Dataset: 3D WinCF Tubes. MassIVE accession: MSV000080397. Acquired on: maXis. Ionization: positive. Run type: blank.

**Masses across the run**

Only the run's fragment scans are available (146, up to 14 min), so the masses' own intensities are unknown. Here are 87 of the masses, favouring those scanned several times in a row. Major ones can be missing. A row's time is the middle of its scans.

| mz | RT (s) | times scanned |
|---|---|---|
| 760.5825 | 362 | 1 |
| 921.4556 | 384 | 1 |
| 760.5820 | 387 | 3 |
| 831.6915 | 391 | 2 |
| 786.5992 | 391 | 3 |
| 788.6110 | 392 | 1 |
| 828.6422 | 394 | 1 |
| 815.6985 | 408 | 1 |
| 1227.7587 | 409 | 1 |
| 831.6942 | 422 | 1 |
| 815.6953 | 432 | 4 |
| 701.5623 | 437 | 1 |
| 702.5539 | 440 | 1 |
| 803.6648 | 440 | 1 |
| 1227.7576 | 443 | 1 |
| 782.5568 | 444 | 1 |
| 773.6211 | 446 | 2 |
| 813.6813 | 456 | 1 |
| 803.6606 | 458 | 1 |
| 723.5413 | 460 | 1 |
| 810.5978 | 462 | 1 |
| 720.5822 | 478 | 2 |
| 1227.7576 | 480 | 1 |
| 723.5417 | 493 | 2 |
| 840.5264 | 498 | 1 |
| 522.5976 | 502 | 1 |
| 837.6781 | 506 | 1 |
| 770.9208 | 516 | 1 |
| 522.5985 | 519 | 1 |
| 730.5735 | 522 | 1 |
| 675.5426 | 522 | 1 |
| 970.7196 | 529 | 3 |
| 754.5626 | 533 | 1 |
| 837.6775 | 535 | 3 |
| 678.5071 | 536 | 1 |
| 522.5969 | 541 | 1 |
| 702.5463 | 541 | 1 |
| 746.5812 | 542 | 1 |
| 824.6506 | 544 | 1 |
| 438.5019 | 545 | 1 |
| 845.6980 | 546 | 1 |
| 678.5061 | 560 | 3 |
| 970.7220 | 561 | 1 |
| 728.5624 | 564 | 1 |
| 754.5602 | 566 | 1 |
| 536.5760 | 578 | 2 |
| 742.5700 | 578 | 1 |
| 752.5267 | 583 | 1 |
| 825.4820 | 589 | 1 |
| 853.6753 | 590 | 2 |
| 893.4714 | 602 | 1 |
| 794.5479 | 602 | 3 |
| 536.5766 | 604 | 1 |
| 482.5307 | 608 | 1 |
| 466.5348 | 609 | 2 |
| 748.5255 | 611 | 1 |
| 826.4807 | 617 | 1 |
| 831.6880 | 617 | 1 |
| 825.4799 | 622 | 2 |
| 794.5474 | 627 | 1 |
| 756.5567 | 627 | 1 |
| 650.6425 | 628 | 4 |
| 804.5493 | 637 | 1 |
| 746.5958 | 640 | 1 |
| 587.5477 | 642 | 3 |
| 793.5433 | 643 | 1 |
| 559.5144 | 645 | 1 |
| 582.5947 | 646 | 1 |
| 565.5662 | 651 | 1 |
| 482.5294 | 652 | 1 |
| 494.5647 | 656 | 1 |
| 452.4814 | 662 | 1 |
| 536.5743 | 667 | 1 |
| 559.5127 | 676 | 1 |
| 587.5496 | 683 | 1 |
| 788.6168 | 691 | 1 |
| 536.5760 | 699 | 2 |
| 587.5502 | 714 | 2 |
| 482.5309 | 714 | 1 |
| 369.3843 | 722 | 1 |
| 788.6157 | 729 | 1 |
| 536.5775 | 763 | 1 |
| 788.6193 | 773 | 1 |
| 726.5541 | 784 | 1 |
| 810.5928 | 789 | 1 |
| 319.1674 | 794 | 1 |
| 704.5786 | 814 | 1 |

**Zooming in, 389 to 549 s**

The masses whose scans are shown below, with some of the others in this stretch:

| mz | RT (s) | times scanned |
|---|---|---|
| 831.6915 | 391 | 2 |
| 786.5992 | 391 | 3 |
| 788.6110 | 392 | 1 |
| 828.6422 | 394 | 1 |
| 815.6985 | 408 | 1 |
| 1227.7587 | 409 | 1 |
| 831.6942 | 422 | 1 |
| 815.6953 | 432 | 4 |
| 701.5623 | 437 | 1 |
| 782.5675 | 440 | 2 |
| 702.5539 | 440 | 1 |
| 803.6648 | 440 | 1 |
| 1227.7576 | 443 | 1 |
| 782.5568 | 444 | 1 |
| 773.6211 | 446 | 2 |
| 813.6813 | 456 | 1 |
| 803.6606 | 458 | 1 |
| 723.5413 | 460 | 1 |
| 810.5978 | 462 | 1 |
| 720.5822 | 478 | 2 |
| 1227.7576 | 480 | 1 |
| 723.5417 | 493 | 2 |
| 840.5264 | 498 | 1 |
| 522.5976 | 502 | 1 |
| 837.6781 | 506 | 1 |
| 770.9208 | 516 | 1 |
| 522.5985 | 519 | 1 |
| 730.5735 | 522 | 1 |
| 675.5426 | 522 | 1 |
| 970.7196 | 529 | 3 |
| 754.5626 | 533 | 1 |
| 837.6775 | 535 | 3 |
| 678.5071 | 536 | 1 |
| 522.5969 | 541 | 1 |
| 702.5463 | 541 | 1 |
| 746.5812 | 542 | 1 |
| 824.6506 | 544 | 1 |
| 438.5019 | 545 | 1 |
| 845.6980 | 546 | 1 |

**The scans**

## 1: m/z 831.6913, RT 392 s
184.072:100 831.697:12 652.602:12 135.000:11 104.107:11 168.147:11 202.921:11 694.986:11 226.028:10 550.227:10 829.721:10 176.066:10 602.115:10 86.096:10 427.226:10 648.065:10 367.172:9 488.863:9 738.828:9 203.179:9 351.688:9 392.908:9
Tentatively the lipid SM 42:1;O3 (C47H95N2O7P, [M+H]+). Estimated probability 0.57.
Peak assignments: 86.096 C5H12N+; 104.107 C5H14NO+; 203.179 C15H23+; 652.602 C44H78NO2+; 831.697 C47H96N2O7P+ precursor

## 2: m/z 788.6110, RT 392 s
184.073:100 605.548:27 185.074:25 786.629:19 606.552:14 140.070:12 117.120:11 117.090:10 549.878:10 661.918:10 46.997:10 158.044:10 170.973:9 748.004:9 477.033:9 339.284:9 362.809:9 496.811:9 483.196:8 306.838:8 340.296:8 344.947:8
Tentatively the lipid PC 36:1 (C44H86NO8P, [M+H]+). Estimated probability 0.57.
Peak assignments: 117.090 C6H13O2+; 140.070 C7H10NO2+; 158.044 C6H8NO4+; 605.548 C39H73O4+; 606.552 C35H77NO4P+

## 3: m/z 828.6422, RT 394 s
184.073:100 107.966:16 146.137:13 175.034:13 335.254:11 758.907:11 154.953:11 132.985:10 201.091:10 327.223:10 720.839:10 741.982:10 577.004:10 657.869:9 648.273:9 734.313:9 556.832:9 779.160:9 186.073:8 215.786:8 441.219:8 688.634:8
Level 4: C47H91NO8P+.
Peak assignments: 201.091 C13H13O2+; 335.254 C21H35O3+; 688.634 C41H87NO4P+

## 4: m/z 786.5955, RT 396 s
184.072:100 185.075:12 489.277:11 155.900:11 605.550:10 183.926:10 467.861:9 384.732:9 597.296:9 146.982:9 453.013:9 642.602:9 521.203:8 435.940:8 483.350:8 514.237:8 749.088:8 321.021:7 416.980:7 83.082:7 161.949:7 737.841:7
Composition C44H85NO8P+; not identified further. Estimated probability 0.96. Class: Glycerophospholipids. A better scan would help confirm this.
Peak assignments: 605.550 C39H73O4+; 642.602 C39H80NO5+

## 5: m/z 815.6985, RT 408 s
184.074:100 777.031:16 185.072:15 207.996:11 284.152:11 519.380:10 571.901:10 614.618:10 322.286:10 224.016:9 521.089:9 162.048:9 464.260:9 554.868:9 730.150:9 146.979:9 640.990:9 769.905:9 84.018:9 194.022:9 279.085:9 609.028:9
Probably SM 42:1;O2, C47H95N2O6P, as [M+H]+. Estimated probability 0.74.
Peak assignments: 519.380 C28H56O6P+; 614.618 C42H80NO+

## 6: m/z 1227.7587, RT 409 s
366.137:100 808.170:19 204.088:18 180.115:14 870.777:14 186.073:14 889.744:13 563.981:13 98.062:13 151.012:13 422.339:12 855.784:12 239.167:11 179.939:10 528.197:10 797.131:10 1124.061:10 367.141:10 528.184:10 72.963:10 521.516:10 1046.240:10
Ion formula probably C60H111N2O23+. Estimated probability 0.74.
Peak assignments: 204.088 C8H14NO5+; 366.137 C14H24NO10+; 422.339 C29H44NO+; 870.777 C52H104NO8+
Candidates for C60H110N2O23 [M+H]+, with the chance of each: Gb4Cer d18:1/16:0, CCCCCCCCCCCCCC=CC(O)C(COC1OC(CO)C(OC2OC(CO)C(OC3OC(CO)C(O)C(OC4OC(CO)C(O)C(O)C4NC(C)=O)C3O)C(O)C2O)C(O)C1O)NC(=O)CCCCCCCCCCCCCCC: 0.15; GA1 d18:1/16:0, CCCCCCCCCCCCCC=CC(O)C(COC1OC(CO)C(OC2OC(CO)C(OC3OC(CO)C(O)C(OC4OC(CO)C(O)C(O)C4O)C3NC(C)=O)C(O)C2O)C(O)C1O)NC(=O)CCCCCCCCCCCCCCC: 0.08; iGb4Cer d18:0/16:1, CCCCCCCCCC=CCCCCC(=O)NC(COC1OC(CO)C(OC2OC(CO)C(O)C(OC3OC(CO)C(O)C(OC4OC(CO)C(O)C(O)C4NC(C)=O)C3O)C2O)C(O)C1O)C(O)CCCCCCCCCCCCCCC: 0.08; GA1 d20:1/14:0, CCCCCCCCCCCCCCCC=CC(O)C(COC1OC(CO)C(OC2OC(CO)C(OC3OC(CO)C(O)C(OC4OC(CO)C(O)C(O)C4O)C3NC(C)=O)C(O)C2O)C(O)C1O)NC(=O)CCCCCCCCCCCCC: 0.04; none of these: 0.65

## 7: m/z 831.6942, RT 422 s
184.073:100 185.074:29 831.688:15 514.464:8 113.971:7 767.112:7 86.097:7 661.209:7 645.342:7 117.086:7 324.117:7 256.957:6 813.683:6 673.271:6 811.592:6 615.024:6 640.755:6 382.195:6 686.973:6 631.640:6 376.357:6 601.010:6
Ion formula probably C47H96N2O7P+.
Peak assignments: 86.097 C5H12N+; 324.117 C12H23NO7P+; 376.357 C25H46NO+; 631.640 C43H83O2+; 813.683 C47H94N2O6P+; 831.688 C47H96N2O7P+ precursor

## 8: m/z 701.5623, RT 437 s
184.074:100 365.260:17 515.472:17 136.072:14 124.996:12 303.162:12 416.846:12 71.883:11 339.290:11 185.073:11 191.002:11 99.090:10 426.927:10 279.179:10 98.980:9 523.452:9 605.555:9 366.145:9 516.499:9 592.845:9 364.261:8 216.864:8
[M+H]+ of SM 34:2;O2, C39H77N2O6P (rule-based lipid annotation).
Peak assignments: 99.090 C5H11N2+; 523.452 C36H59O2+

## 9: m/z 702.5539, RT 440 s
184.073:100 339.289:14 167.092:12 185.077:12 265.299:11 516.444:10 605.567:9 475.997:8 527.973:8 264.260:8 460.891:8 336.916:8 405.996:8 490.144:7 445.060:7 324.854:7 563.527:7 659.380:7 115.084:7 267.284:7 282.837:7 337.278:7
Ion formula probably C38H77N3O6P+. Estimated probability 0.57.

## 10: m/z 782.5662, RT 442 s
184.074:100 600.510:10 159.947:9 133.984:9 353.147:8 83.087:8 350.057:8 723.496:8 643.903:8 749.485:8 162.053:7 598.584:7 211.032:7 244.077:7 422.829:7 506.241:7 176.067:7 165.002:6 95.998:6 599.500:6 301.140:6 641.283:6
Probably PC 36:4, C44H80NO8P, as [M+H]+. Estimated probability 0.74.
Peak assignments: 244.077 C17H10NO+; 353.147 C18H26O5P+; 599.500 C39H67O4+; 723.496 C41H72O8P+

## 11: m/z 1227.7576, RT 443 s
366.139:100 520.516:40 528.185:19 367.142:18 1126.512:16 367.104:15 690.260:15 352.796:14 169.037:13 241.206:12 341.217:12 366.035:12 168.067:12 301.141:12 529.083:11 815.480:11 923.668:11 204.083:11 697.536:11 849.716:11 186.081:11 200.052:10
Ion formula probably C60H111N2O23+. Estimated probability 0.74.
Peak assignments: 341.217 C15H33O8+; 366.139 C14H24NO10+; 815.480 C42H71O15+
Candidates for C60H110N2O23 [M+H]+, with the chance of each: Gb4Cer d18:1/16:0, CCCCCCCCCCCCCC=CC(O)C(COC1OC(CO)C(OC2OC(CO)C(OC3OC(CO)C(O)C(OC4OC(CO)C(O)C(O)C4NC(C)=O)C3O)C(O)C2O)C(O)C1O)NC(=O)CCCCCCCCCCCCCCC: 0.19; Gb4Cer d18:0/16:1, CCCCCCC=CCCCCCCCC(=O)NC(COC1OC(CO)C(OC2OC(CO)C(OC3OC(CO)C(O)C(OC4OC(CO)C(O)C(O)C4NC(C)=O)C3O)C(O)C2O)C(O)C1O)C(O)CCCCCCCCCCCCCCC: 0.10; GA1 d18:1/16:0, CCCCCCCCCCCCCC=CC(O)C(COC1OC(CO)C(OC2OC(CO)C(OC3OC(CO)C(O)C(OC4OC(CO)C(O)C(O)C4O)C3NC(C)=O)C(O)C2O)C(O)C1O)NC(=O)CCCCCCCCCCCCCCC: 0.05; iGb4Cer d18:1/16:0, CCCCCCCCCCCCCC=CC(O)C(COC1OC(CO)C(OC2OC(CO)C(O)C(OC3OC(CO)C(O)C(OC4OC(CO)C(O)C(O)C4NC(C)=O)C3O)C2O)C(O)C1O)NC(=O)CCCCCCCCCCCCCCC: 0.04; none of these: 0.62

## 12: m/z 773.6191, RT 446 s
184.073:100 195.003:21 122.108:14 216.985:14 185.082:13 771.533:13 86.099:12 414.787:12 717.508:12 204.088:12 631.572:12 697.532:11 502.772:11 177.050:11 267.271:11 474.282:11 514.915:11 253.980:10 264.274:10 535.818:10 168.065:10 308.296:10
Ion formula probably C43H86N2O7P+.
Peak assignments: 168.065 C8H10NO3+; 308.296 C20H38NO+

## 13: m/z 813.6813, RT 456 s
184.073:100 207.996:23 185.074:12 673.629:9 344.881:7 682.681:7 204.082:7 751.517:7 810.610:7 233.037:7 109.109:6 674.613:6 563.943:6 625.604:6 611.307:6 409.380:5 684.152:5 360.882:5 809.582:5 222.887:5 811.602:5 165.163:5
Probably SM 42:2;O2, C47H93N2O6P, as [M+H]+. Estimated probability 0.74.
Peak assignments: 165.163 C12H21+; 204.082 C15H10N+

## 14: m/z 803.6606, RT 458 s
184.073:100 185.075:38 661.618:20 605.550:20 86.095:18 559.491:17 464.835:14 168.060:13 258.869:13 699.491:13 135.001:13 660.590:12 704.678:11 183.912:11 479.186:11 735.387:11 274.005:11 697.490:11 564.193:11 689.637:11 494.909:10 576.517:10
Ion formula probably C45H92N2O7P+.

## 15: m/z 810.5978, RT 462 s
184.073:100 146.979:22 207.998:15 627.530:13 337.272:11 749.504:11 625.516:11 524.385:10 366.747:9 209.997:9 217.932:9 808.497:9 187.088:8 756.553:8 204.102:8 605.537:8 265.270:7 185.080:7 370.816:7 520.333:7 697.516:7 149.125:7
Probably PC 38:4, C46H84NO8P, as [M+H]+. Estimated probability 0.81.
Peak assignments: 185.080 C9H13O4+; 204.102 C12H14NO2+; 207.998 C5H7NO6P+; 337.272 C21H37O3+; 524.385 C30H55NO4P+; 627.530 C41H71O4+; 697.516 C40H74O7P+; 756.553 C42H79NO8P+

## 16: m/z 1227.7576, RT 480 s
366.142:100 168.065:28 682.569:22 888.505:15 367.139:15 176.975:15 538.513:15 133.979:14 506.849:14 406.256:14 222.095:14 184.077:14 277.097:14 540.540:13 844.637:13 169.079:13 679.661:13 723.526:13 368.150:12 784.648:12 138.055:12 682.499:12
Ion formula probably C60H111N2O23+. Estimated probability 0.74. Class: Sphingolipids.
Peak assignments: 138.055 C7H8NO2+; 168.065 C8H10NO3+; 222.095 C8H16NO6+; 277.097 C17H13N2O2+; 367.139 C18H23O8+; 368.150 C21H22NO5+; 406.256 C23H36NO5+; 723.526 C38H75O12+; 784.648 C49H86NO6+; 844.637 C43H90NO14+

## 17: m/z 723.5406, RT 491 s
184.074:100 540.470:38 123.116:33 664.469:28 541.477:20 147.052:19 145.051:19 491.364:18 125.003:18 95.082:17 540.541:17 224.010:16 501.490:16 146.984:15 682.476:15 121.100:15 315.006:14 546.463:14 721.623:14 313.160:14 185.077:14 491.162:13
Ion formula probably C41H76N2O6P+. Estimated probability 0.57.
Peak assignments: 121.100 C9H13+; 123.116 C9H15+; 146.984 C4H4O4P+; 224.010 C9H7NO4P+; 313.160 C23H21O+; 491.364 C30H52O3P+; 664.469 C38H67NO6P+

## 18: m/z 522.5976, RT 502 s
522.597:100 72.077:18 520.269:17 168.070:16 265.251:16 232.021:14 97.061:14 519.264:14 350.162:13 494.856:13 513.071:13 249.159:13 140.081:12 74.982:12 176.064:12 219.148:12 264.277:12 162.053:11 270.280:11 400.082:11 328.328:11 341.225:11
Ion formula probably C36H76N+. Some main peaks are unassigned, so the spectrum may be mixed.

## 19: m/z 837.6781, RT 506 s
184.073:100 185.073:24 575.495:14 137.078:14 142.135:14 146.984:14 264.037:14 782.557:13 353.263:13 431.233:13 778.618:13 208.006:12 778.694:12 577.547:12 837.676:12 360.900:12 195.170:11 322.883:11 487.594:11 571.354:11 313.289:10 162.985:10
Ion formula probably C49H94N2O6P+. A better scan would help confirm this.

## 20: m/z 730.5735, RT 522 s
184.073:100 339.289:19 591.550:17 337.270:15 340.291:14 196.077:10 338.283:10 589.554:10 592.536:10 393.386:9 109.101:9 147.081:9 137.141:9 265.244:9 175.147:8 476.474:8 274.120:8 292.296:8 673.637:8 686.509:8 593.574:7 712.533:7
Ion formula probably C41H81NO7P+. Estimated probability 0.78. Class: Glycerophospholipids.
Peak assignments: 109.101 C8H13+; 147.081 C10H11O+; 175.147 C13H19+; 337.270 C21H37O3+; 339.289 C21H39O3+; 589.554 C39H73O3+; 592.536 C34H75NO4P+; 686.509 C38H73NO7P+

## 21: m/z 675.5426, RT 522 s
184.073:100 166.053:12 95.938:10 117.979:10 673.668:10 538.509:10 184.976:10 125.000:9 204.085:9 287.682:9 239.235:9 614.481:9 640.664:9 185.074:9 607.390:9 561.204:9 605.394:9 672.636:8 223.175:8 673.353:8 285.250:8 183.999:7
[M+H]+ of SM 32:1;O2, C37H75N2O6P (rule-based lipid annotation).
Peak assignments: 125.000 C2H6O4P+; 183.999 C3H7NO6P+; 239.235 C16H31O+

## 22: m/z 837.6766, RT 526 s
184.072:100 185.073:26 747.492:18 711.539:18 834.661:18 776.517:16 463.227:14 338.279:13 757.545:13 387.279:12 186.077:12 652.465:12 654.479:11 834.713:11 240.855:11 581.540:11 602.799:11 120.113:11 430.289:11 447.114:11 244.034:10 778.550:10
Ion formula probably C49H94N2O6P+. A better scan would help confirm this.

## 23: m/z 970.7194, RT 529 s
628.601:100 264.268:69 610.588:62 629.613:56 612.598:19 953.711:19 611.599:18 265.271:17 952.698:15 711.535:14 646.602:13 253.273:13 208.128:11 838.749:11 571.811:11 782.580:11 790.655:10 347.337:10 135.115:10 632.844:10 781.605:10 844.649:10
Tentatively the lipid Hex2Cer 42:3;O2 (C54H99NO13, [M+H]+). Estimated probability 0.55.
Peak assignments: 264.268 C18H34N+; 610.588 C42H76NO+; 611.599 C39H79O4+; 628.601 C42H78NO2+; 711.535 C41H75O9+; 781.605 C42H85O12+; 782.580 C44H80NO10+; 790.655 C48H88NO7+; 838.749 C51H100NO7+; 844.649 C47H90NO11+; 952.698 C54H98NO12+

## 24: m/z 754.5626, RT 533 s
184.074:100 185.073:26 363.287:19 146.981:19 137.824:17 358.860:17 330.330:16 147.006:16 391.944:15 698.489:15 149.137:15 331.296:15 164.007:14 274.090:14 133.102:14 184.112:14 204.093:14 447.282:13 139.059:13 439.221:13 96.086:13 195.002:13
By mass alone: 133.102 C10H13+.

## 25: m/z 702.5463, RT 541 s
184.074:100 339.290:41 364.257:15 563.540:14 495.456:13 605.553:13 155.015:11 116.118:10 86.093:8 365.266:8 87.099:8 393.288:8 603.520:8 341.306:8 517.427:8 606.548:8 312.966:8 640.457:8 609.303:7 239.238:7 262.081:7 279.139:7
Ion formula probably C39H77NO7P+. A better scan would help confirm this. Estimated probability 0.65.
Peak assignments: 239.238 C16H31O+; 262.081 C10H17NO5P+; 279.139 C19H19O2+; 339.290 C21H39O3+; 341.306 C21H41O3+; 364.257 C18H39NO4P+; 365.266 C22H37O4+; 563.540 C37H71O3+; 605.553 C39H73O4+; 606.548 C38H72NO4+

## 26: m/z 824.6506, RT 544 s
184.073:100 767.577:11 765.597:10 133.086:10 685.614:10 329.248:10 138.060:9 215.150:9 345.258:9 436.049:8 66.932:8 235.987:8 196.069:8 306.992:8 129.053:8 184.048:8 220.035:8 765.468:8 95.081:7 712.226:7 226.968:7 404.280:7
Lipid: PC O-40:4 (C48H90NO7P, [M+H]+). Only the total of carbons and double bonds is known.
Peak assignments: 129.053 C6H9O3+; 220.035 C7H11NO5P+; 329.248 C22H33O2+; 345.258 C26H33+; 404.280 C24H38NO4+; 685.614 C45H81O4+

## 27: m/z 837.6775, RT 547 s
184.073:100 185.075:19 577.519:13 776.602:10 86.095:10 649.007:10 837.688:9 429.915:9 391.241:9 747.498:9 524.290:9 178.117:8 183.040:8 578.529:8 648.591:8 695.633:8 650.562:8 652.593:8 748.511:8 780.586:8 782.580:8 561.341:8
Ion formula probably C49H94N2O6P+. A better scan would help confirm this. Estimated probability 0.72.
Peak assignments: 86.095 C5H12N+; 650.562 C40H77NO3P+; 837.688 C49H94N2O6P+ precursor

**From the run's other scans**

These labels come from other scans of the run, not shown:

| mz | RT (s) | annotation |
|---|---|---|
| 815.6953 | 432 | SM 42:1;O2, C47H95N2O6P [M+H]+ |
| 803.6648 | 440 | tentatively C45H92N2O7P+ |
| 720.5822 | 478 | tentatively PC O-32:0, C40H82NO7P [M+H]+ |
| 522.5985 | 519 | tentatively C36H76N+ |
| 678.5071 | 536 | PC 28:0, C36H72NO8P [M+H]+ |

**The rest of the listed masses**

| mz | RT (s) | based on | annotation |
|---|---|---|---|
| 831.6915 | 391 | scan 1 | tentatively SM 42:1;O3, C47H95N2O7P [M+H]+ |
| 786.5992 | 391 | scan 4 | probably C44H85NO8P+ |
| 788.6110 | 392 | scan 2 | tentatively PC 36:1, C44H86NO8P [M+H]+ |
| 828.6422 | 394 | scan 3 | C47H91NO8P+ |
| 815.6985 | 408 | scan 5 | likely SM 42:1;O2, C47H95N2O6P [M+H]+ |
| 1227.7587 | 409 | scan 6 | tentatively C60H111N2O23+ |
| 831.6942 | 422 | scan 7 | tentatively C47H96N2O7P+ |
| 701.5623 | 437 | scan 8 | SM 34:2;O2, C39H77N2O6P [M+H]+ |
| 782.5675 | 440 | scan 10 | likely PC 36:4, C44H80NO8P [M+H]+ |
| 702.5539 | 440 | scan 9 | tentatively C38H77N3O6P+ |
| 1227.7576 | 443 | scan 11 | tentatively C60H111N2O23+ |
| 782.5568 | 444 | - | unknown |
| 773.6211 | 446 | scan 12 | tentatively C43H86N2O7P+ |
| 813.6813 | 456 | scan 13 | likely SM 42:2;O2, C47H93N2O6P [M+H]+ |
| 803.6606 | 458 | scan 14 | tentatively C45H92N2O7P+ |
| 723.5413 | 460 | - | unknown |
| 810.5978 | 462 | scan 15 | likely PC 38:4, C46H84NO8P [M+H]+ |
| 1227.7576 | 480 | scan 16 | tentatively C60H111N2O23+ |
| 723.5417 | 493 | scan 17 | tentatively C41H76N2O6P+ |
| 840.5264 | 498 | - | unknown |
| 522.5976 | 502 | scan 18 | tentatively C36H76N+ (the spectrum may be mixed) |
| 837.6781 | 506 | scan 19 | tentatively C49H94N2O6P+ |
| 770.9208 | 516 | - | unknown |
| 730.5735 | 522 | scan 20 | tentatively C41H81NO7P+ |
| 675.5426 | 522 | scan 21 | SM 32:1;O2, C37H75N2O6P [M+H]+ |
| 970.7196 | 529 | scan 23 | tentatively Hex2Cer 42:3;O2, C54H99NO13 [M+H]+ |
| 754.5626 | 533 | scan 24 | unknown |
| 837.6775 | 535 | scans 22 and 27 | tentatively C49H94N2O6P+ |
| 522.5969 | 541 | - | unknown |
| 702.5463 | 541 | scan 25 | tentatively C39H77NO7P+ |
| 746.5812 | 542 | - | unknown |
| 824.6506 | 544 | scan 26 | PC O-40:4, C48H90NO7P [M+H]+ |
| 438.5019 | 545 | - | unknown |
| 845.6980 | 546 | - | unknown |